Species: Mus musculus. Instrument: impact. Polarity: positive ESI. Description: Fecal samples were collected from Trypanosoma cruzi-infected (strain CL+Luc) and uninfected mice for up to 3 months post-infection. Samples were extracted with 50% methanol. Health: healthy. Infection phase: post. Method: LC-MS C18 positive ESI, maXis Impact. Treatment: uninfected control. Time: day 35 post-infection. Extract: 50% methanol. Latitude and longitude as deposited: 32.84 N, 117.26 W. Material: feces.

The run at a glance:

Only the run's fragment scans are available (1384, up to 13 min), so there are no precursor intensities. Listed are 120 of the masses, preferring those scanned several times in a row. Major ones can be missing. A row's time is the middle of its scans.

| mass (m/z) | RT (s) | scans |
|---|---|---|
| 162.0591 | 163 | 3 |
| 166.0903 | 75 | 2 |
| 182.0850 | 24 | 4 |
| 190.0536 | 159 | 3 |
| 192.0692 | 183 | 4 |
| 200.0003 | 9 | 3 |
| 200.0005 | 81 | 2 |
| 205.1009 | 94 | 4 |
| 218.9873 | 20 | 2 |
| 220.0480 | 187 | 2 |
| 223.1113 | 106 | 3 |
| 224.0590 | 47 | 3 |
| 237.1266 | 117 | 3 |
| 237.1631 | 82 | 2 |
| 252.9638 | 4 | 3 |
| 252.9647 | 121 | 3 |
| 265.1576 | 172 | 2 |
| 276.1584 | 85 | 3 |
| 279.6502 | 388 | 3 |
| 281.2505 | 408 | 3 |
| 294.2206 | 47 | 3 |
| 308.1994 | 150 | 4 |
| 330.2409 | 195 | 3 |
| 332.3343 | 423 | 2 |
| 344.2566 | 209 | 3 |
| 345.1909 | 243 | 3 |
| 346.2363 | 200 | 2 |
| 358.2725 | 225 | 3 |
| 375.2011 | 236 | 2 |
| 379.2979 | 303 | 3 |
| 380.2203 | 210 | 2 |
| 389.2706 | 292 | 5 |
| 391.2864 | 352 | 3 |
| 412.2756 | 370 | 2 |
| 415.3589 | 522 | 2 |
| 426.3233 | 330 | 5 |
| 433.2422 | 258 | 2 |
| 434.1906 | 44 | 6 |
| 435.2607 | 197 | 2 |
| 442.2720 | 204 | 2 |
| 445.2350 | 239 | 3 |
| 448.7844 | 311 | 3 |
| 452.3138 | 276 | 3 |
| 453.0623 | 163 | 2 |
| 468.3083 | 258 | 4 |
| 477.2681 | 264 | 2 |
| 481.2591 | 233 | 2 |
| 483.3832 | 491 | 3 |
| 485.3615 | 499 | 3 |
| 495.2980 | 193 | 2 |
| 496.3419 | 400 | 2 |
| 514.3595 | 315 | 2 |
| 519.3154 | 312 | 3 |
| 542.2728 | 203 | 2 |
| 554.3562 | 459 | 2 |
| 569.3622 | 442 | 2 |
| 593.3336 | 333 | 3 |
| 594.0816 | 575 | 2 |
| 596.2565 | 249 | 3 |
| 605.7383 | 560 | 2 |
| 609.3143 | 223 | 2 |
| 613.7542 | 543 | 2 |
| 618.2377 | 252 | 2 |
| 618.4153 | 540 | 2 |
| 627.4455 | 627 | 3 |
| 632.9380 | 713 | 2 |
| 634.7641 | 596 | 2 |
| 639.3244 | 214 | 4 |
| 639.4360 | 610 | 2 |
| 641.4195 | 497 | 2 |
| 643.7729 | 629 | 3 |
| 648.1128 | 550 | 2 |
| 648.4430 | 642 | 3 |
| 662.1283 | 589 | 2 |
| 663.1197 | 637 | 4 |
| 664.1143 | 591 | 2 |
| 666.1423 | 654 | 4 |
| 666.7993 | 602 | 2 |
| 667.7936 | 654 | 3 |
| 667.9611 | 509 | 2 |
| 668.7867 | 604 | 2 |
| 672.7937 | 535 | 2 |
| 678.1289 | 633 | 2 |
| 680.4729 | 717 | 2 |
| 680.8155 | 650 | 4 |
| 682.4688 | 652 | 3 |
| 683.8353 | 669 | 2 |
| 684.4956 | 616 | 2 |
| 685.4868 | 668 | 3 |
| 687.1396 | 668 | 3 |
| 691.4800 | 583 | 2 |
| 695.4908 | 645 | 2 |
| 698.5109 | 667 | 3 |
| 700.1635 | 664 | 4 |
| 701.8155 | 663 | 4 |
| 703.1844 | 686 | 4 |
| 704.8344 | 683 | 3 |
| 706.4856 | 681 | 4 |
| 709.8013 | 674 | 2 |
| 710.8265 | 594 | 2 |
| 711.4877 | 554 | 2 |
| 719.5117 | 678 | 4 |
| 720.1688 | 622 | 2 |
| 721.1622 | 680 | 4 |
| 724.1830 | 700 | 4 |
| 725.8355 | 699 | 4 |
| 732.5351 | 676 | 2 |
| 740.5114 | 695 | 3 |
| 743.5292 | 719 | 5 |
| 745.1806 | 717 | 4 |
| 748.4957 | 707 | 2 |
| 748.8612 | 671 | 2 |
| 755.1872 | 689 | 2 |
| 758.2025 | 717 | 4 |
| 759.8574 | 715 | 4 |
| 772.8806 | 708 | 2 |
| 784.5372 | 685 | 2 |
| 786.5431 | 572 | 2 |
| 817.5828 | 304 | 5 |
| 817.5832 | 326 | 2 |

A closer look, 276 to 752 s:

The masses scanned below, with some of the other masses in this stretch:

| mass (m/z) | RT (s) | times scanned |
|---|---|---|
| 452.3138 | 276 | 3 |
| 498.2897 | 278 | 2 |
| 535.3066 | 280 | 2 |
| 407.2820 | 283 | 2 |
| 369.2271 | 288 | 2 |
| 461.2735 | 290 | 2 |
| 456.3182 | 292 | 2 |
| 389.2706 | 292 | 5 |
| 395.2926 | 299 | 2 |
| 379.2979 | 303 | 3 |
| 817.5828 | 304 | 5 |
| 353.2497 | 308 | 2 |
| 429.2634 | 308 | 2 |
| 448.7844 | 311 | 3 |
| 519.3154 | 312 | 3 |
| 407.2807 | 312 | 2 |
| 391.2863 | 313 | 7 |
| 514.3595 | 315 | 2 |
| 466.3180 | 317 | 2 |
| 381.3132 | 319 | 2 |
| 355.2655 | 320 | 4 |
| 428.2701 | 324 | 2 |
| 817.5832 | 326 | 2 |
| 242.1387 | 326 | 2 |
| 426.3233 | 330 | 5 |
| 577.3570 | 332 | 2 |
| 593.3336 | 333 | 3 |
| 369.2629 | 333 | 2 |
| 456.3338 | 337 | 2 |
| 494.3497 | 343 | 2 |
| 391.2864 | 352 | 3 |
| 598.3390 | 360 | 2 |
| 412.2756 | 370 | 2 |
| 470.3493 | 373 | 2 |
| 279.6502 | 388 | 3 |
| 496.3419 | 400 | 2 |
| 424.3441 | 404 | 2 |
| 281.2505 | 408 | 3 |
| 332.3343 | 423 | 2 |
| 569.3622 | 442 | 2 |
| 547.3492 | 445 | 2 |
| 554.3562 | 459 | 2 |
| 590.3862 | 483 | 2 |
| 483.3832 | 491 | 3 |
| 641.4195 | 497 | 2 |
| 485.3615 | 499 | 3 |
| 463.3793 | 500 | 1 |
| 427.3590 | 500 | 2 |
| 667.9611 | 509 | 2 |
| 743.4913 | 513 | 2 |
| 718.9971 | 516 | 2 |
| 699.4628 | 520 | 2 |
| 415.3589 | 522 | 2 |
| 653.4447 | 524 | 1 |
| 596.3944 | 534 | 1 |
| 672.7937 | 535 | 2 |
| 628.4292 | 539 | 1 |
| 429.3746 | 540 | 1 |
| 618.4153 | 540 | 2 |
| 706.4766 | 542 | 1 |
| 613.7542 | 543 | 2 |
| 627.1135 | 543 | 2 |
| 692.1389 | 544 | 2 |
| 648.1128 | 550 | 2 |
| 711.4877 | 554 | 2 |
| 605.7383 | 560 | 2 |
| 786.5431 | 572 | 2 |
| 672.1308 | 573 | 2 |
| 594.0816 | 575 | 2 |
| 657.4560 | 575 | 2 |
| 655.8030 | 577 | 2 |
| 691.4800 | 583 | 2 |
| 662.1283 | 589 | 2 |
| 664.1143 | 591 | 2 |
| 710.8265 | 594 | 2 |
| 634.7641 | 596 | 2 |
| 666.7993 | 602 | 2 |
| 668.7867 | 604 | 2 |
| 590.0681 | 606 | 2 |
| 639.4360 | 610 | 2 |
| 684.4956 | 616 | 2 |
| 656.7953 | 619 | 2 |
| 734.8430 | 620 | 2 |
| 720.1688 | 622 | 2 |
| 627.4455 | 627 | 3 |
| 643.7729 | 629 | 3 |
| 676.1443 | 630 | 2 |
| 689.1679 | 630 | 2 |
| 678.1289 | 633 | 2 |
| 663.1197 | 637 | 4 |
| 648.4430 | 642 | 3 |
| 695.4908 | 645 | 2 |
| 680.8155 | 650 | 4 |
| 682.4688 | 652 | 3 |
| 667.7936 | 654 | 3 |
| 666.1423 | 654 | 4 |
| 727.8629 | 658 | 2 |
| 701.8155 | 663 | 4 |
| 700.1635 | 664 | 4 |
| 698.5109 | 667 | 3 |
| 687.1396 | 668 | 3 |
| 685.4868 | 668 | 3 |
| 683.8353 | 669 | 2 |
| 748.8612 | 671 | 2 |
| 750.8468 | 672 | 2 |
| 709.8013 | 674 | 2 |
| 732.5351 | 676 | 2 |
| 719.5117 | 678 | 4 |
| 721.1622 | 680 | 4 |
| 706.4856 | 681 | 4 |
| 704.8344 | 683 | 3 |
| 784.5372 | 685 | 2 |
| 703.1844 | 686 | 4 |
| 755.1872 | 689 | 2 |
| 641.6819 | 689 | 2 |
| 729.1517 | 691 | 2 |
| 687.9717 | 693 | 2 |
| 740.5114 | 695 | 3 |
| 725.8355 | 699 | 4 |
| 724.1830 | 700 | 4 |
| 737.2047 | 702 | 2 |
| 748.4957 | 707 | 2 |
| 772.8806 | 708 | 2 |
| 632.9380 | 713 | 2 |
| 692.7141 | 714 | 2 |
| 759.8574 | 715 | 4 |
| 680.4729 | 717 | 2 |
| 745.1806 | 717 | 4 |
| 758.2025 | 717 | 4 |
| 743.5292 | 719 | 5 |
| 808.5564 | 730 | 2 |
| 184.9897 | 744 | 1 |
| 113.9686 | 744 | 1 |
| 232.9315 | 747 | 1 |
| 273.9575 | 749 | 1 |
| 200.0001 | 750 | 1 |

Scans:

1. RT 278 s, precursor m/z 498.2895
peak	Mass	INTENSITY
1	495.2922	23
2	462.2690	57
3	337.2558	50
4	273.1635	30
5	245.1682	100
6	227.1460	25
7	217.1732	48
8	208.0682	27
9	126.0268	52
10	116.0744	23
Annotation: Ion formula probably C26H44NO6S+.

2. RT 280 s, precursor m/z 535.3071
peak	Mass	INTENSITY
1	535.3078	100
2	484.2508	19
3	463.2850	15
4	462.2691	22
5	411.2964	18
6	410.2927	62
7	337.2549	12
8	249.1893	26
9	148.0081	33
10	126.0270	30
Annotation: Ion formula probably C25H47N2O8S+. Confidence 0.64.
Structure candidates for C25H46N2O8S [M+H]+, most likely first:
- C[N+](C)(C)CC(CC(=O)[O-])OC(=O)CCCCCCCC=CCCCCCC(=O)NCCS(=O)(=O)O (in silico) (0.22)
- none of these (0.78)
Fragment ions:
- 535.3078 precursor
- 249.1893 C13H29O2S+
- 148.0081 C4H6NO3S+

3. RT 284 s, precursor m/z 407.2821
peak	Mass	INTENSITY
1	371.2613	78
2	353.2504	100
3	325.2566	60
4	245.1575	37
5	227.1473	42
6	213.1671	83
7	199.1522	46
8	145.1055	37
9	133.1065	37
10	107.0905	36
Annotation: Ion formula C24H39O5+; adduct and structure open. This scan alone may not settle the call.

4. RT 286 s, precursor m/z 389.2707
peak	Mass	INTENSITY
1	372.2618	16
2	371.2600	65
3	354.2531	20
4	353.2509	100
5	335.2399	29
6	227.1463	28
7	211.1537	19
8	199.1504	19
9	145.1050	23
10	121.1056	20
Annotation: Ion formula C24H37O4+; adduct and structure open. This scan alone may not settle the call.

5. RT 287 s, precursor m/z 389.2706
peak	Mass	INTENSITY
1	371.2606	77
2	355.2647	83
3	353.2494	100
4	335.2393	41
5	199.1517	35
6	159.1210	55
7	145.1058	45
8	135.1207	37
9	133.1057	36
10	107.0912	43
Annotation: Ion formula C24H37O4+; adduct and structure open. This scan alone may not settle the call. Much of the strong signal is not assigned to this ion.

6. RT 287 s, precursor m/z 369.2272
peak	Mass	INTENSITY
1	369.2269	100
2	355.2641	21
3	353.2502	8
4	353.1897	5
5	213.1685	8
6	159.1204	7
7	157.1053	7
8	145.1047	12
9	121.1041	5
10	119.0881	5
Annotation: Ion formula C18H34NaO6+; adduct and structure open. Another ion of the same compound would help confirm this.

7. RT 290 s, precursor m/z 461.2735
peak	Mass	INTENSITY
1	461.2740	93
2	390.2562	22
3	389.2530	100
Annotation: C21H42NaO9+; most likely C21H42O9 as [M+Na]+. No structure assigned. Confidence 0.78.
Structure candidates for C21H42O9 [M+Na]+, most likely first:
- CC(O)COC(C)COC(C)COC(C)COC(C)COC(C)COCCC(=O)O (0.24)
- CC(O)COC(C)COC(C)COC(C)COC(C)COC(C)COC(C)C(=O)O (in silico) (0.11)
- none of these (0.65)

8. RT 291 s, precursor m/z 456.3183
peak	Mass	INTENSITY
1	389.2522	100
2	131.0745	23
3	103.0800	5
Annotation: Comes out with scan 7, and together they fit one molecule, C21H42O9, as [M+Na]+ there and [M+NH4]+ here. That would make the ion C21H46NO9+.

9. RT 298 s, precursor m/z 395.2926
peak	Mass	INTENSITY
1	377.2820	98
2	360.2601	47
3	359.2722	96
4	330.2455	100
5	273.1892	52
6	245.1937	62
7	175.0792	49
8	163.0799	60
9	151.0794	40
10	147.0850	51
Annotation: Ion formula C22H39N2O4+; adduct and structure open. This scan alone may not settle the call. Much of the strong signal is not assigned to this ion.

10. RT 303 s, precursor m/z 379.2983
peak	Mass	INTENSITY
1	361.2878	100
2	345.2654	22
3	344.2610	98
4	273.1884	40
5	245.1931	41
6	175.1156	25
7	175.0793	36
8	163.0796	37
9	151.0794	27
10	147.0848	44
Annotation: Ion formula probably C22H39N2O3+. This scan alone may not settle the call. Much of the strong signal is not assigned to this ion.

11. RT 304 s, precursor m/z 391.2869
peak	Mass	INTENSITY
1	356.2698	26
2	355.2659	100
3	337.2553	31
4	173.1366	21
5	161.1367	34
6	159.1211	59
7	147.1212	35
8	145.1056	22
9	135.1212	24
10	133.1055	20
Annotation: Ion formula C24H39O4+; adduct and structure open. This scan alone may not settle the call. Much of the strong signal is not assigned to this ion.

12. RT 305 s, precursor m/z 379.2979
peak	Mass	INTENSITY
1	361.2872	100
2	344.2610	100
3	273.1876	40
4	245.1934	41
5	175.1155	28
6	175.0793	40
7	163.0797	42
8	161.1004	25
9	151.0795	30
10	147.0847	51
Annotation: Ion formula probably C22H39N2O3+. Much of the strong signal is not assigned to this ion.

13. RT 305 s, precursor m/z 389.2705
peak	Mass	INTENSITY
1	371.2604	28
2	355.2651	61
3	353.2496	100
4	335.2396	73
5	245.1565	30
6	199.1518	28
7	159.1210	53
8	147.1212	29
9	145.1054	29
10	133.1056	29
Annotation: [M+H-H2O]+ of C24H38O5; a weak lead is CC(CCC(=O)O)C1CCC2C3C(=O)C(O)C4CC(O)CCC4(C)C3CCC12C or something close to it. Much of the strong signal is not assigned to this ion.

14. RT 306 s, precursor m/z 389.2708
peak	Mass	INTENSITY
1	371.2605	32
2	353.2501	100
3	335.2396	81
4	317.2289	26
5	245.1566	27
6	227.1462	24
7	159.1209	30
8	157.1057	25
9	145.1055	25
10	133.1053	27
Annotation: Ion formula C24H37O4+; adduct and structure open.

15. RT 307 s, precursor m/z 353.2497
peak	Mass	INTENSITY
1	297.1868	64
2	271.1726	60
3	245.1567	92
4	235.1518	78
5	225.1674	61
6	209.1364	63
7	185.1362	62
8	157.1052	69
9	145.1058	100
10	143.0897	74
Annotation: Ion formula probably C24H33O2+. This scan alone may not settle the call. Much of the strong signal is not assigned to this ion.

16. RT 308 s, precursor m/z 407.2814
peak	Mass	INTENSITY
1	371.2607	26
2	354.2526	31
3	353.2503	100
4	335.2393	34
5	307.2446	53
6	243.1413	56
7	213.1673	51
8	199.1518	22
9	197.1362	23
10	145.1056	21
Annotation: Ion formula probably C24H39O5+. This scan alone may not settle the call.

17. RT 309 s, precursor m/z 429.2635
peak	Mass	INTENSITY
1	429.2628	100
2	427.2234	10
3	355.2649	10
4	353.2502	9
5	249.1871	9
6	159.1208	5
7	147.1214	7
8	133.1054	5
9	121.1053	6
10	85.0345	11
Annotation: Ion formula probably C24H38NaO5+.

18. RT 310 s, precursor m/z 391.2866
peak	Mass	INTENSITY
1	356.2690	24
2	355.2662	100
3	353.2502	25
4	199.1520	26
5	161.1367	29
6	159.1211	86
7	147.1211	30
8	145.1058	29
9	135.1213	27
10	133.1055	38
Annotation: Ion formula C24H39O4+; adduct and structure open. This scan alone may not settle the call. Much of the strong signal is not assigned to this ion.

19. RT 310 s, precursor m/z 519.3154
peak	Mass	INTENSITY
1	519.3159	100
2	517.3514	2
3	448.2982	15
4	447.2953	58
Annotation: C24H48NaO10+; most likely C24H48O10 as [M+Na]+. No structure assigned. Confidence 0.85. Class: Carboxylic acids and derivatives.
Structure candidates for C24H48O10 [M+Na]+, most likely first:
- CC(O)COC(C)COC(C)COC(C)COC(C)COC(C)COC(C)COCCC(=O)O (0.22)
- CC(O)COC(C)COC(C)COC(C)COC(C)COC(C)COC(C)COC(C)C(=O)O (in silico) (0.04)
- CCCCCCCOCCOCCOCCOCCOCCOCCOCCOCCC(=O)O (0.03)
- CC(CO)OCC(C)OCC(C)OCC(C)OCC(C)OCC(C)OCC(C)OCCC(=O)O (in silico) (0.03)
- none of these (0.68)

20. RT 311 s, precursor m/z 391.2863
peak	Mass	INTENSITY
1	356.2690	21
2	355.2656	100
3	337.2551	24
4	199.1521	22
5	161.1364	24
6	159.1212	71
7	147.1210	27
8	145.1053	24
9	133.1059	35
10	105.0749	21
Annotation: Ion formula C24H39O4+; adduct and structure open. This scan alone may not settle the call. Much of the strong signal is not assigned to this ion.

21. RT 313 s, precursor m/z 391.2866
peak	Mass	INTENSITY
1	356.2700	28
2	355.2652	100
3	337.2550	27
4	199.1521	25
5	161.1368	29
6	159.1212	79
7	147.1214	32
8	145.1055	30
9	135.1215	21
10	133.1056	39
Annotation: Ion formula C24H39O4+; adduct and structure open. This scan alone may not settle the call. Much of the strong signal is not assigned to this ion.

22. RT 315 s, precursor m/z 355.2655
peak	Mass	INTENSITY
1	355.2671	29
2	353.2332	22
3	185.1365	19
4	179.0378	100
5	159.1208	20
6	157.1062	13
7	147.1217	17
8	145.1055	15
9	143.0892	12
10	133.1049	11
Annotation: C24H35O2+; most likely C24H38O4 as [M+H-2H2O]+. No structure assigned. Much of the strong signal is not assigned to this ion.

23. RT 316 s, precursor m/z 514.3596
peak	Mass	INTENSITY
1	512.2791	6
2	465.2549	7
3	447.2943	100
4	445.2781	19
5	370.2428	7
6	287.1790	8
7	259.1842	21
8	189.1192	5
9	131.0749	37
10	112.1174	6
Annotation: Appears at about the same time as scan 19, and together they fit one molecule, C24H48O10, as [M+Na]+ there and [M+NH4]+ here. The ion is then C24H52NO10+.
Fragment ions:
- 447.2943 C23H43O8+
- 370.2428 C16H36NO8+

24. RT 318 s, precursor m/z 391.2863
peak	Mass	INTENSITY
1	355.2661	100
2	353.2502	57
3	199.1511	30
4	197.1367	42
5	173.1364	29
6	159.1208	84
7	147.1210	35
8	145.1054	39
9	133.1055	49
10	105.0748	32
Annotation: Ion formula C24H39O4+; adduct and structure open. This scan alone may not settle the call. Much of the strong signal is not assigned to this ion.

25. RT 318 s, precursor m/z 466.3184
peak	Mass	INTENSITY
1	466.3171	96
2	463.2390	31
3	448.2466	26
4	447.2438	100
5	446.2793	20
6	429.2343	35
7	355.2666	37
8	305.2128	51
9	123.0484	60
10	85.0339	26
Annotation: Ion formula probably C26H44NO6+. This scan alone may not settle the call. Much of the strong signal is not assigned to this ion.

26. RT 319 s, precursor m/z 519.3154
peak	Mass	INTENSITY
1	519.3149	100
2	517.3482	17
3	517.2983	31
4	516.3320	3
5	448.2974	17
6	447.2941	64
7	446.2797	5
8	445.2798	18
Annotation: Ion formula probably C24H48NaO10+. This scan alone may not settle the call. Confidence 0.67.
Structure candidates for C24H48O10 [M+Na]+, most likely first:
- CC(O)COC(C)COC(C)COC(C)COC(C)COC(C)COC(C)COCCC(=O)O (0.14)
- none of these (0.86)

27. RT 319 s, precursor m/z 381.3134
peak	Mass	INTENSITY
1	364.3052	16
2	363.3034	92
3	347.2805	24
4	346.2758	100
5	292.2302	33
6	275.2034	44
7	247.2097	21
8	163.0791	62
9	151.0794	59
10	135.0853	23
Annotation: Ion formula probably C22H41N2O3+. This scan alone may not settle the call. Much of the strong signal is not assigned to this ion.

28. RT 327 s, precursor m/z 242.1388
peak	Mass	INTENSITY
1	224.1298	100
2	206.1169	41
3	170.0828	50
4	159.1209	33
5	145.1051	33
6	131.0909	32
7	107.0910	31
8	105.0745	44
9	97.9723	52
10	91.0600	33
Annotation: Ion formula probably C12H20NO4+. This scan alone may not settle the call. Much of the strong signal is not assigned to this ion.

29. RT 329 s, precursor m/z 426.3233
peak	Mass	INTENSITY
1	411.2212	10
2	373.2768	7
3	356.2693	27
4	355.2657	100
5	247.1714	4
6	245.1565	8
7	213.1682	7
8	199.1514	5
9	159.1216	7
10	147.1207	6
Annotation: [M+NH4]+ of C24H40O5; probably cholic acid, CC(CCC(=O)O)C1CCC2C3C(O)CC4CC(O)CCC4(C)C3CC(O)C12C or a near isomer. This scan alone may not settle the call. Confidence 0.72.
Structure candidates for C24H40O5 [M+NH4]+, most likely first:
- cholic acid, CC(CCC(=O)O)C1CCC2C3C(O)CC4CC(O)CCC4(C)C3CC(O)C12C (0.10)
- 1,3,12-Trihydroxycholan-24-oic acid, CC(CCC(=O)O)C1CCC2C3CCC4CC(O)CC(O)C4(C)C3CC(O)C12C (0.05)
- CC(CCC(=O)O)C1CC(O)C2C3CCC4CC(O)CCC4(C)C3C(O)CC12C (0.03)
- none of these (0.82)
Fragment ions:
- 373.2768 C24H37O3+
- 355.2657 C24H35O2+

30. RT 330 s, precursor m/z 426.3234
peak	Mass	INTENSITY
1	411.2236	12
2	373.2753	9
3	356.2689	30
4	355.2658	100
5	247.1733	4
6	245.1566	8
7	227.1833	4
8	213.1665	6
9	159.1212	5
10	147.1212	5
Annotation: [M+NH4]+ of C24H40O5; probably cholic acid, CC(CCC(=O)O)C1CCC2C3C(O)CC4CC(O)CCC4(C)C3CC(O)C12C or a near isomer. Confidence 0.72. Class: Steroids and steroid derivatives. This scan alone may not settle the call.
Structure candidates for C24H40O5 [M+NH4]+, most likely first:
- cholic acid, CC(CCC(=O)O)C1CCC2C3C(O)CC4CC(O)CCC4(C)C3CC(O)C12C (0.10)
- 1,3,12-Trihydroxycholan-24-oic acid, CC(CCC(=O)O)C1CCC2C3CCC4CC(O)CC(O)C4(C)C3CC(O)C12C (0.05)
- CC(CCC(=O)O)C1CC(O)C2C3CCC4CC(O)CCC4(C)C3C(O)CC12C (0.03)
- none of these (0.82)
Fragment ions:
- 373.2753 C24H37O3+
- 355.2658 C24H35O2+
- 213.1665 C16H21+

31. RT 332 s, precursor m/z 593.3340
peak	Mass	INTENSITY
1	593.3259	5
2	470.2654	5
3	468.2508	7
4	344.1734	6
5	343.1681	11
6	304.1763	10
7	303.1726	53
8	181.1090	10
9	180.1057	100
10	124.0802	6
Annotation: Ion formula C33H45N4O6+; adduct and structure open.

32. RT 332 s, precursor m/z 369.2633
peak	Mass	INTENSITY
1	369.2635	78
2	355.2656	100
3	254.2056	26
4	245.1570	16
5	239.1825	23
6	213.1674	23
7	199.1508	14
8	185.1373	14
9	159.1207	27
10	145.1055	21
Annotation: Ion formula probably C21H37O5+. Another ion of the same compound would help confirm this. Much of the strong signal is not assigned to this ion.

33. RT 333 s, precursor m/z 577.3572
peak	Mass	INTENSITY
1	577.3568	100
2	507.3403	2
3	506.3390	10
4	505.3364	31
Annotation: C27H54NaO11+; most likely C27H54O11 as [M+Na]+. No structure assigned. Another ion of the same compound would help confirm this. Confidence 0.81.

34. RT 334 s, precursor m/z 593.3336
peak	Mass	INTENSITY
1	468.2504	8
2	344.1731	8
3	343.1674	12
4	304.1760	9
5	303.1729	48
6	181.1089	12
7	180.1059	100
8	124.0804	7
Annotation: Comes out with scan 33, and the two masses fit one molecule, C27H54O11, as [M+Na]+ there and [M+K]+ here. From this scan alone: Ion formula C33H45N4O6+; adduct and structure open.

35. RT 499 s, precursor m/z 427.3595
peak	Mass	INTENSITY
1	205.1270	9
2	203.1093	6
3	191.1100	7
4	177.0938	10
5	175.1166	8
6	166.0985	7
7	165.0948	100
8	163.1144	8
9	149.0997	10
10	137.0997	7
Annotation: Ion formula C29H47O2+; adduct and structure open. This scan alone may not settle the call. Much of the strong signal is not assigned to this ion.

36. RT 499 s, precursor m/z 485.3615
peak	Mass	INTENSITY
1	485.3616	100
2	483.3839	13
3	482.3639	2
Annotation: Ion formula C29H50NaO4+; adduct and structure open. Another ion of the same compound would help confirm this.

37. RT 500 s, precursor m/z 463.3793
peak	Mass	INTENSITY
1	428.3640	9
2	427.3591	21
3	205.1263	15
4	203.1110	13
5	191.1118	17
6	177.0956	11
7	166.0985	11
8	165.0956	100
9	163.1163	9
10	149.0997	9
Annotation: Ion formula probably C29H51O4+. Another ion of the same compound would help confirm this. Much of the strong signal is not assigned to this ion.

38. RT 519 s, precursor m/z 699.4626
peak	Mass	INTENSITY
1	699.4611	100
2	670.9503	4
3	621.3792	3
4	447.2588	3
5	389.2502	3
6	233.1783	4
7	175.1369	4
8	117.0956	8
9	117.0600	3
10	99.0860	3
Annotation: Unknown.

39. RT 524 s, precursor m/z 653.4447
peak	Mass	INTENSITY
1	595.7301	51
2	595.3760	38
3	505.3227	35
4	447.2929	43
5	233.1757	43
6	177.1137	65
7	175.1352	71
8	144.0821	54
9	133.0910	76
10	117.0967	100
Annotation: Low-mass fragments fit 144.0821 C10H10N+.

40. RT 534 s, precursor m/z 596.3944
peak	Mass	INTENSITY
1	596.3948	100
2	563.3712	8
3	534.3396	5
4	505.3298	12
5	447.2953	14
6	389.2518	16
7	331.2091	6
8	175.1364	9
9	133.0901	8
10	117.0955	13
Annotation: Neutral losses: C3H9NO2 to 505.3298.

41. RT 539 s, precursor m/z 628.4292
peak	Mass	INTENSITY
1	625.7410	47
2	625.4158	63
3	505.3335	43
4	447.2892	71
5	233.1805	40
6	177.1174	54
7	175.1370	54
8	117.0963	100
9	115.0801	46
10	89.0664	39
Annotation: Reads as siloxane background ion. This scan alone may not settle the call. Confidence 0.93.

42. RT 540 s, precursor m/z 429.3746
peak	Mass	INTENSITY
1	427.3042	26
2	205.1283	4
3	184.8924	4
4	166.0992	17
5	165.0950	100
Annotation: Ion formula probably C29H49O2+. Much of the strong signal is not assigned to this ion.

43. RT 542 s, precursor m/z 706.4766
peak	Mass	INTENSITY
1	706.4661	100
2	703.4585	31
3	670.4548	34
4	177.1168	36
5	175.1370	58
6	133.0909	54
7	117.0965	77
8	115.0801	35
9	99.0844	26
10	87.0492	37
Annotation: Neutral losses: 2 H2O to 670.4548.

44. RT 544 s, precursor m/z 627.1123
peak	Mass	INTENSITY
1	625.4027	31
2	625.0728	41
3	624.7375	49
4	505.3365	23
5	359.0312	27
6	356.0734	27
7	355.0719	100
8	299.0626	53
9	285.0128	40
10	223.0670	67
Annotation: Reads as siloxane background ion. Confidence 0.95.

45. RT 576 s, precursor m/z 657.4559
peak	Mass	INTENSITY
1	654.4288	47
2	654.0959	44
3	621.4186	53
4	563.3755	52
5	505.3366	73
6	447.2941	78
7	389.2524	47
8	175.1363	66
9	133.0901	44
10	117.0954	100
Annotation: Ion formula probably C34H66NaO10+. This spectrum alone may not be enough to confirm it. Much of the strong signal is not assigned to this ion.

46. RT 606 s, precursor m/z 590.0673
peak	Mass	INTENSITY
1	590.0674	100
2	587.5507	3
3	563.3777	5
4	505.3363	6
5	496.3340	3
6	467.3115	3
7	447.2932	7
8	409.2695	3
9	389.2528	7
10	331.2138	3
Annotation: Reads as inorganic or metal-containing ion. This scan alone may not settle the call. Confidence 0.78.

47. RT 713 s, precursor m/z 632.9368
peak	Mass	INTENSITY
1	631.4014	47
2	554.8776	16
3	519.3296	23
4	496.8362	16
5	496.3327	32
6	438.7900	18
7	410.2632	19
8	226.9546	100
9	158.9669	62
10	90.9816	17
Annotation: Reads as inorganic or metal-containing ion. This scan alone may not settle the call. Confidence 0.77.

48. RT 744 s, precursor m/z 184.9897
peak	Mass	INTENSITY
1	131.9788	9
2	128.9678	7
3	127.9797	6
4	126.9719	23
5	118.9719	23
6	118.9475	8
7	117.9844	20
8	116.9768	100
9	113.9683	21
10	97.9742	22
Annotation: Reads as inorganic or metal-containing ion. Confidence 0.80.

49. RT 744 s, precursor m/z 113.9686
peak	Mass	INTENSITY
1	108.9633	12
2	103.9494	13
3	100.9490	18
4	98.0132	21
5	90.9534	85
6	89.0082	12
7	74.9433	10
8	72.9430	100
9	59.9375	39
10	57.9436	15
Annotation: Reads as inorganic or metal-containing ion. Confidence 0.80.

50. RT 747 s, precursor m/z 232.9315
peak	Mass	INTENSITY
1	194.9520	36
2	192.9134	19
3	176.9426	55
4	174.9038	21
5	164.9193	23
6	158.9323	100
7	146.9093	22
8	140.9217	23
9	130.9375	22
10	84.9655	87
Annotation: Reads as inorganic or metal-containing ion. Confidence 0.80.

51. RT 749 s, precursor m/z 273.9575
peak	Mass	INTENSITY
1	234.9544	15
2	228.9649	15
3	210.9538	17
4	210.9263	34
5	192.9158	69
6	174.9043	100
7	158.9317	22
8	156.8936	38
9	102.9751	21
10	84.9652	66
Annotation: Reads as inorganic or metal-containing ion. Confidence 0.80.

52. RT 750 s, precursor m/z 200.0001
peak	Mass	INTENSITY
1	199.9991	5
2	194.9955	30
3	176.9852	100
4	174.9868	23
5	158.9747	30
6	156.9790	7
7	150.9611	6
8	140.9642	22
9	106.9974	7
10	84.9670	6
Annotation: Reads as inorganic or metal-containing ion. Confidence 0.80.

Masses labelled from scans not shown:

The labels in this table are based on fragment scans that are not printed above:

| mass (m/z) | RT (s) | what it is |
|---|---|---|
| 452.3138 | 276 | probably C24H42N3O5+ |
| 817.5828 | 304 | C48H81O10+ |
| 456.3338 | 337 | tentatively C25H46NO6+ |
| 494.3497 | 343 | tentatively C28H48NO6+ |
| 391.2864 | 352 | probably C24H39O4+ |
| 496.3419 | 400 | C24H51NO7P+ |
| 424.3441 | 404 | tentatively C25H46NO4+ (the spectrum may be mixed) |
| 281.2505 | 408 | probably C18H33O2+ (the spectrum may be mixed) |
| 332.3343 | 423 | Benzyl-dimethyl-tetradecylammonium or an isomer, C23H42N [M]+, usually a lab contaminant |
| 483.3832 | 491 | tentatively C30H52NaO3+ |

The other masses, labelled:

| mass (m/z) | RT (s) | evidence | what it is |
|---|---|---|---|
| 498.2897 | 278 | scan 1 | tentatively C26H44NO6S+ |
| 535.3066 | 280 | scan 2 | tentatively C25H47N2O8S+ |
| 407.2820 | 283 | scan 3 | probably C24H39O5+ |
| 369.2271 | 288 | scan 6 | probably C18H34NaO6+ |
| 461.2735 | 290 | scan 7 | probably C21H42O9 [M+Na]+ |
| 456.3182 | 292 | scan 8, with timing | probably [M+NH4]+ of the molecule that gives 461.2735 (C21H42O9) |
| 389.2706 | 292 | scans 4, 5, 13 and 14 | tentatively CC(CCC(=O)O)C1CCC2C3C(=O)C(O)C4CC(O)CCC4(C)C3CCC12C or an isomer, C24H38O5 [M+H-H2O]+ (the spectrum may be mixed) |
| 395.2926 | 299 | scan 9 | probably C22H39N2O4+ (the spectrum may be mixed) |
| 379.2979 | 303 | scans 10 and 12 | tentatively C22H39N2O3+ (the spectrum may be mixed) |
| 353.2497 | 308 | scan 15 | tentatively C24H33O2+ (the spectrum may be mixed) |
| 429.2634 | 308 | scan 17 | tentatively C24H38NaO5+ |
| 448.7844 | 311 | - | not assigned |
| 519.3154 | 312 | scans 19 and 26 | probably C24H48O10 [M+Na]+ |
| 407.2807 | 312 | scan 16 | tentatively C24H39O5+ |
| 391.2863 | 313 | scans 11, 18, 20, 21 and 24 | probably C24H39O4+ (the spectrum may be mixed) |
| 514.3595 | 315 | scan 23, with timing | probably [M+NH4]+ of the molecule that gives 519.3154 (C24H48O10) |
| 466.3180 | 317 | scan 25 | tentatively C26H44NO6+ (the spectrum may be mixed) |
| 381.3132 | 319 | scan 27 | tentatively C22H41N2O3+ (the spectrum may be mixed) |
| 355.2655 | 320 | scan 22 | probably C24H38O4 [M+H-2H2O]+ (the spectrum may be mixed) |
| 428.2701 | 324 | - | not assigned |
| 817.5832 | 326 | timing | probably [2M+H]+ of the molecule that gives 426.3233 (likely cholic acid or an isomer) |
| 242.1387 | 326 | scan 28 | tentatively C12H20NO4+ (the spectrum may be mixed) |
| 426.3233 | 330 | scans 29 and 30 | likely cholic acid or an isomer, C24H40O5 [M+NH4]+ |
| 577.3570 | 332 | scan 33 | probably C27H54O11 [M+Na]+ |
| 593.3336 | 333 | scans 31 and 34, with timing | probably C33H45N4O6+, though it may just be [M+K]+ of the molecule that gives 577.3570 (C27H54O11) |
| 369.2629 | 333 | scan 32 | tentatively C21H37O5+ (the spectrum may be mixed) |
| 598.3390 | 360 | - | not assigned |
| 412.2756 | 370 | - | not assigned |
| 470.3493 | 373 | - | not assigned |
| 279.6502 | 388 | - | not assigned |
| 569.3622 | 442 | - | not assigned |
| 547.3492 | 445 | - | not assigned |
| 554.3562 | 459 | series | probably an ethoxylated polymer, in a series with steps of C2H4O |
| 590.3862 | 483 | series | probably an ethoxylated polymer, in a series with steps of C2H4O |
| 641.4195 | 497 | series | probably an ethoxylated polymer, in a series with steps of C2H4O |
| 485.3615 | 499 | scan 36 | probably C29H50NaO4+ |
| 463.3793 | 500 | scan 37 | tentatively C29H51O4+ (the spectrum may be mixed) |
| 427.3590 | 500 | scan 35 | probably C29H47O2+ (the spectrum may be mixed) |
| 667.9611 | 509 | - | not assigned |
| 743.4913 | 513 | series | probably an ethoxylated polymer, in a series with steps of C2H4O |
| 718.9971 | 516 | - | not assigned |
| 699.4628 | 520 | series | probably an ethoxylated polymer, in a series with steps of C2H4O |
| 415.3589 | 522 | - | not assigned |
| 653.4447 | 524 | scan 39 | not assigned |
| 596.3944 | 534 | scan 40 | not assigned |
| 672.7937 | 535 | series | probably an ethoxylated polymer, in a series with steps of C2H4O |
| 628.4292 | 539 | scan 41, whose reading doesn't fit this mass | probably an ethoxylated polymer, in a series with steps of C2H4O |
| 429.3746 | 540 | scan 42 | tentatively C29H49O2+ (the spectrum may be mixed) |
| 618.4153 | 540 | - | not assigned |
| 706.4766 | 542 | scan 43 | not assigned |
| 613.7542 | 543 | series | probably an ethoxylated polymer, in a series with steps of C2H4O |
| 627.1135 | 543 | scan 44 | probably a siloxane background ion |
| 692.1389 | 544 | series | probably an ethoxylated polymer, in a series with steps of C2H4O |
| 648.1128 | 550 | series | probably an ethoxylated polymer, in a series with steps of C2H4O |
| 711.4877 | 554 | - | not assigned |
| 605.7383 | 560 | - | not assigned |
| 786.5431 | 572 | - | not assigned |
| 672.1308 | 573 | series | probably an ethoxylated polymer, in a series with steps of C2H4O |
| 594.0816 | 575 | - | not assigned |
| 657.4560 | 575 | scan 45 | tentatively C34H66NaO10+ (the spectrum may be mixed), in a PEG-type series, so probably a contaminant |
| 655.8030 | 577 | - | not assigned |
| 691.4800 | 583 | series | probably an ethoxylated polymer, in a series with steps of C2H4O |
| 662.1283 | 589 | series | probably an ethoxylated polymer, in a series with steps of C2H4O |
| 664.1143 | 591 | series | probably an ethoxylated polymer, in a series with steps of C2H4O |
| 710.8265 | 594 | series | probably an ethoxylated polymer, in a series with steps of C2H4O |
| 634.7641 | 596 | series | probably an ethoxylated polymer, in a series with steps of C2H4O |
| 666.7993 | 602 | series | probably an ethoxylated polymer, in a series with steps of C2H4O |
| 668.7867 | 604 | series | probably an ethoxylated polymer, in a series with steps of C2H4O |
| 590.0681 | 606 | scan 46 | probably an inorganic or metal-containing ion |
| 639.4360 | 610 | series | probably an ethoxylated polymer, in a series with steps of C2H4O |
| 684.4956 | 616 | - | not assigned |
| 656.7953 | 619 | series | probably an ethoxylated polymer, in a series with steps of C2H4O |
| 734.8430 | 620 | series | probably an ethoxylated polymer, in a series with steps of C2H4O |
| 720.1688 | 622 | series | probably an ethoxylated polymer, in a series with steps of C2H4O |
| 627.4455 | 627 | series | probably an ethoxylated polymer, in a series with steps of C2H4O |
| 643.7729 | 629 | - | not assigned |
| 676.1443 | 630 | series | probably an ethoxylated polymer, in a series with steps of C2H4O |
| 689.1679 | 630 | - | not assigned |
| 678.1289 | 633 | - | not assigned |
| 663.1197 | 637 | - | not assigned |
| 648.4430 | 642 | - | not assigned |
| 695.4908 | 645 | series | probably an ethoxylated polymer, in a series with steps of C2H4O |
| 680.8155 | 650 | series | probably an ethoxylated polymer, in a series with steps of C2H4O |
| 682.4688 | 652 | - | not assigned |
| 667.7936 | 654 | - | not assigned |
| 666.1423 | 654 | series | probably an ethoxylated polymer, in a series with steps of C2H4O |
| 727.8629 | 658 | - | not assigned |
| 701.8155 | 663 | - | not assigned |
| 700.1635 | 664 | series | probably an ethoxylated polymer, in a series with steps of C2H4O |
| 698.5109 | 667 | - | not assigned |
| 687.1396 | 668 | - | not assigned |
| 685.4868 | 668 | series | probably an ethoxylated polymer, in a series with steps of C2H4O |
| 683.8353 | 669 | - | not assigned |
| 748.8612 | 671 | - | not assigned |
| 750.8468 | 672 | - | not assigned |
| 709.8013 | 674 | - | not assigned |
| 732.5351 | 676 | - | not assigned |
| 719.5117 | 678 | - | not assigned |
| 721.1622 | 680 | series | probably an ethoxylated polymer, in a series with steps of C2H4O |
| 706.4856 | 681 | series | probably an ethoxylated polymer, in a series with steps of C2H4O |
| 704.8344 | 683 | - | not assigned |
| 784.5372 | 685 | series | probably an ethoxylated polymer, in a series with steps of C2H4O |
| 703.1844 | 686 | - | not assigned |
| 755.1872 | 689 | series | probably an ethoxylated polymer, in a series with steps of C2H4O |
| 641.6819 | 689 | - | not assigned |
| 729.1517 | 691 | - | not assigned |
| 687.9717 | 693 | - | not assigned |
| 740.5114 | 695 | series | probably an ethoxylated polymer, in a series with steps of C2H4O |
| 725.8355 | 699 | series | probably an ethoxylated polymer, in a series with steps of C2H4O |
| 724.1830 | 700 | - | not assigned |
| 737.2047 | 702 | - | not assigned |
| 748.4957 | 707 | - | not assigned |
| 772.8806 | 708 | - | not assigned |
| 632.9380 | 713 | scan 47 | probably an inorganic or metal-containing ion |
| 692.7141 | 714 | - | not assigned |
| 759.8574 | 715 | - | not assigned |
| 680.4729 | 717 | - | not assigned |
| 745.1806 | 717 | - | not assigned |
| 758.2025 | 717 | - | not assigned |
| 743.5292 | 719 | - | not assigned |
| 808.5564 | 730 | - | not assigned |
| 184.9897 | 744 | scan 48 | probably an inorganic or metal-containing ion |
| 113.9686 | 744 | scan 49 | probably an inorganic or metal-containing ion |
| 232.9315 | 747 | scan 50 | probably an inorganic or metal-containing ion |
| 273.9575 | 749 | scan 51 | probably an inorganic or metal-containing ion |
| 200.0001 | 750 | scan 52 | probably an inorganic or metal-containing ion |

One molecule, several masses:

- At 290 s, 2 masses probably come from one molecule, C21H42O9: 461.2735 [M+Na]+ and 456.3182 [M+NH4]+.
- At 312 s, 2 masses probably come from one molecule, C24H48O10: 519.3154 [M+Na]+ and 514.3595 [M+NH4]+.
- At 330 s, 2 masses probably come from one molecule, likely cholic acid or an isomer (C24H40O5): 426.3233 [M+NH4]+ and 817.5832 [2M+H]+.